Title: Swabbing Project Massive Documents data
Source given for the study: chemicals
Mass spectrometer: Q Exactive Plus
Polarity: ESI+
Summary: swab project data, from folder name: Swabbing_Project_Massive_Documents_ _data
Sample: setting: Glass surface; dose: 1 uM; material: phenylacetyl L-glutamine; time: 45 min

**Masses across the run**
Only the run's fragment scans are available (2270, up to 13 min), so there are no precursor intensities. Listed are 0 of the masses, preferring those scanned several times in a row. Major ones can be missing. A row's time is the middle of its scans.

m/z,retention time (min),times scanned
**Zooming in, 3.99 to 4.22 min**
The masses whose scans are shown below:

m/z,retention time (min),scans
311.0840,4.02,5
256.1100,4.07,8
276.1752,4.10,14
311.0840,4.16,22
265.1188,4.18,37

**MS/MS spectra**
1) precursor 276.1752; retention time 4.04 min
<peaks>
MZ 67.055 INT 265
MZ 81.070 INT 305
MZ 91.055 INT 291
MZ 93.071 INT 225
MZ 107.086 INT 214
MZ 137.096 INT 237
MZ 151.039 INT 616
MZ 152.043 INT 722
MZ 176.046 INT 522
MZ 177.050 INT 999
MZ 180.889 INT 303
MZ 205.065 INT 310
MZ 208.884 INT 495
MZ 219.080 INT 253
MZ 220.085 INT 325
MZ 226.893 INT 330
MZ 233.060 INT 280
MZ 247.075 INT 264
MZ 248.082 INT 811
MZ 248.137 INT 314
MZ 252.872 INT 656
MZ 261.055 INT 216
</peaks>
Tentative composition C20H22N+. This scan alone may not settle the call.

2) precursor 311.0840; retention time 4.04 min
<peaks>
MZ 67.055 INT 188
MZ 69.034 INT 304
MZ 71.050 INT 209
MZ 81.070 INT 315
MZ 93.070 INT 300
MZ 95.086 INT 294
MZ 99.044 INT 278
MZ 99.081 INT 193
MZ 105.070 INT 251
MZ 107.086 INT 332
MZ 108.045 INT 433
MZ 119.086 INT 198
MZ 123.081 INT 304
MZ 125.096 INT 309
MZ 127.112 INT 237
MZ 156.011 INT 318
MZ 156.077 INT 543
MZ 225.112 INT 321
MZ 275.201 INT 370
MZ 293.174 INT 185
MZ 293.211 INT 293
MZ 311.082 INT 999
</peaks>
Likely Sulfadimethoxine, COc1cc(NS(=O)(=O)c2ccc(N)cc2)nc(OC)n1 or a close isomer (C12H14N4O4S, [M+H]+). Likely class: Benzene and substituted derivatives. This scan alone may not settle the call.
Fragment ions: 311.082 C12H15N4O4S+ precursor | 225.112 C10H15N3O3+• | 156.077 C6H10N3O2+ | 156.011 C6H6NO2S+ | 125.096 C8H13O+ | 123.081 C8H11O+ | 119.086 C9H11+ | 108.045 C6H6NO+ | 107.086 C8H11+ | 105.070 C8H9+ | 99.081 C6H11O+ | 99.044 C5H7O2+ | 95.086 C7H11+ | 93.070 C7H9+ | 81.070 C6H9+ | 71.050 C4H7O+ | 69.034 C4H5O+ | 67.055 C5H7+
Candidates for C12H14N4O4S [M+H]+, with the chance of each: Sulfadimethoxine, COc1cc(NS(=O)(=O)c2ccc(N)cc2)nc(OC)n1: 0.39 | Sulfadoxine, COc1ncnc(NS(=O)(=O)c2ccc(N)cc2)c1OC: 0.08 | sulphamoprine, COc1cc(OC)nc(NS(=O)(=O)c2ccc(N)cc2)n1: 0.06 | something else: 0.47

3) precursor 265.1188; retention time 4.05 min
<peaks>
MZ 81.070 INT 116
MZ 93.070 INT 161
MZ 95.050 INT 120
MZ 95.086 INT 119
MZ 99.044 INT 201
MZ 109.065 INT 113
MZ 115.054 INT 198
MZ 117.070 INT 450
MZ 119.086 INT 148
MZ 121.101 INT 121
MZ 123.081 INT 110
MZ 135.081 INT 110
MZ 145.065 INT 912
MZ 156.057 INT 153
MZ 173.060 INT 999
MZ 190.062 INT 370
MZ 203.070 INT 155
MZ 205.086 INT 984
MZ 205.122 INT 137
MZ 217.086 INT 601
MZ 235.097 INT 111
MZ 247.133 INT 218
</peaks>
Tentative composition C13H17N2O4+.
Fragment ions: 205.086 C12H13O3+ (loss of CH4N2O) | 203.070 C12H11O3+ (loss of CH6N2O) | 190.062 C11H10O3+• | 173.060 C11H9O2+ (loss of C2H8N2O2) | 156.057 C11H8O+• | 145.065 C10H9O+ | 135.081 C9H11O+ | 123.081 C8H11O+ | 121.101 C9H13+ | 119.086 C9H11+ | 117.070 C9H9+ | 115.054 C9H7+ | 109.065 C7H9O+ | 99.044 C5H7O2+ | 95.086 C7H11+ | 95.050 C6H7O+ | 93.070 C7H9+ | 81.070 C6H9+

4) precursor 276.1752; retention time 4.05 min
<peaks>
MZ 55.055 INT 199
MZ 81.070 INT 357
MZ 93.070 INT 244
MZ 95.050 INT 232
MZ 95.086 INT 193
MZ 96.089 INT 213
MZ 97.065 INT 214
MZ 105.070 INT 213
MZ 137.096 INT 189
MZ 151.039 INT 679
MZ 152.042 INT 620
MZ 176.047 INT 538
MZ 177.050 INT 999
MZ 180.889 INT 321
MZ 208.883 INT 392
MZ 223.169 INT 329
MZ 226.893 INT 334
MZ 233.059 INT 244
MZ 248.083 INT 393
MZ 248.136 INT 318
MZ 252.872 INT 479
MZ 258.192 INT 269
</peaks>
Tentative composition C20H22N+. This scan alone may not settle the call.

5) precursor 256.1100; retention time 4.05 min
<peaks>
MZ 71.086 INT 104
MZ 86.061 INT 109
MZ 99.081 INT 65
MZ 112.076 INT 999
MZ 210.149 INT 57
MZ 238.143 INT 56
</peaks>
Small ions: 86.061 C4H8NO+, 71.086 C5H11+. Ranked ion formulas (unconfirmed): C13H19ClNO2+ 0.15. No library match.

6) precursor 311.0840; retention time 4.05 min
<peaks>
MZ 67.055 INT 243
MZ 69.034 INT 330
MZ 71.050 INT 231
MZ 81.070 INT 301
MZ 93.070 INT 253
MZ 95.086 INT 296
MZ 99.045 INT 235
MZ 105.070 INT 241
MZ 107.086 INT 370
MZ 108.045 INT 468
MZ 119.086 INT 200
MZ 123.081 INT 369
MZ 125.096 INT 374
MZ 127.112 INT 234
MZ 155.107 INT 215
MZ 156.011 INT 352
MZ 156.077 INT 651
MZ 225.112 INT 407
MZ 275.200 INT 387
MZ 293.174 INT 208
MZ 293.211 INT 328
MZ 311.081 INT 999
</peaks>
Likely Sulfadimethoxine, COc1cc(NS(=O)(=O)c2ccc(N)cc2)nc(OC)n1 or a close isomer (C12H14N4O4S, [M+H]+). Likely class: Benzene and substituted derivatives. This scan alone may not settle the call.
Fragment ions: 311.081 C12H15N4O4S+ precursor | 225.112 C10H15N3O3+• | 156.077 C6H10N3O2+ | 156.011 C6H6NO2S+ | 155.107 C9H15O2+ | 125.096 C8H13O+ | 123.081 C8H11O+ | 119.086 C9H11+ | 108.045 C6H6NO+ | 107.086 C8H11+ | 105.070 C8H9+ | 99.045 C5H7O2+ | 95.086 C7H11+ | 93.070 C7H9+ | 81.070 C6H9+ | 71.050 C4H7O+ | 69.034 C4H5O+ | 67.055 C5H7+
Candidates for C12H14N4O4S [M+H]+, with the chance of each: Sulfadimethoxine, COc1cc(NS(=O)(=O)c2ccc(N)cc2)nc(OC)n1: 0.35 | Sulfadoxine, COc1ncnc(NS(=O)(=O)c2ccc(N)cc2)c1OC: 0.07 | sulphamoprine, COc1cc(OC)nc(NS(=O)(=O)c2ccc(N)cc2)n1: 0.05 | something else: 0.53

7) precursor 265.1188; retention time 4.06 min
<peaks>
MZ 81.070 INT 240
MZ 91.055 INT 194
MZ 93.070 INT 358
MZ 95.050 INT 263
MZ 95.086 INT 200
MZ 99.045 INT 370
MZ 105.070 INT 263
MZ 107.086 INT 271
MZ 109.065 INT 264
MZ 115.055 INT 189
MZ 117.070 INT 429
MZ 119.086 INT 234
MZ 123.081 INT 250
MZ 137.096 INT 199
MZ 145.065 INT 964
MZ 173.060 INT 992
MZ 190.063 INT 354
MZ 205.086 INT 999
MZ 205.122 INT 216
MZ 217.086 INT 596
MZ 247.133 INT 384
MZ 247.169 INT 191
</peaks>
Tentative composition C13H17N2O4+.
Fragment ions: 205.086 C12H13O3+ (loss of CH4N2O) | 190.063 C11H10O3+• | 173.060 C11H9O2+ (loss of C2H8N2O2) | 145.065 C10H9O+ | 137.096 C9H13O+ | 123.081 C8H11O+ | 119.086 C9H11+ | 117.070 C9H9+ | 115.055 C9H7+ | 109.065 C7H9O+ | 107.086 C8H11+ | 105.070 C8H9+ | 99.045 C5H7O2+ | 95.086 C7H11+ | 95.050 C6H7O+ | 93.070 C7H9+ | 91.055 C7H7+ | 81.070 C6H9+

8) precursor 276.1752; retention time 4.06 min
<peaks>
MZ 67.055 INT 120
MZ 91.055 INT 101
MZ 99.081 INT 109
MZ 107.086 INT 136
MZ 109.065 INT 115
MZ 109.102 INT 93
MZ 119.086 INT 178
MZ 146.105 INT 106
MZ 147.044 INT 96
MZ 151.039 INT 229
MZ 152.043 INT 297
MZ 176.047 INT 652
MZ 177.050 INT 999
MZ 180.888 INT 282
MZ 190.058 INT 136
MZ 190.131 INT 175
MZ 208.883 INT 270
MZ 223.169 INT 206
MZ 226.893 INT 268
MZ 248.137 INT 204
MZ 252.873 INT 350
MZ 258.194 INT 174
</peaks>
Tentative composition C20H22N+. This scan alone may not settle the call.

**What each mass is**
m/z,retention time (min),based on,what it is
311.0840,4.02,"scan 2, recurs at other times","likely Sulfadimethoxine or an isomer, C12H14N4O4S [M+H]+, often an added standard (perhaps background, or a peak's tail)"
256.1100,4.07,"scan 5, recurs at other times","not assigned (perhaps background, or a peak's tail)"
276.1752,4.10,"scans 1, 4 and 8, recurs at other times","tentatively C20H22N+ (perhaps background, or a peak's tail)"
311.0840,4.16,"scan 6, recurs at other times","likely Sulfadimethoxine or an isomer, C12H14N4O4S [M+H]+, often an added standard (perhaps background, or a peak's tail)"
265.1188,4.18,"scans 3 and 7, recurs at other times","tentatively C13H17N2O4+ (perhaps background, or a peak's tail)"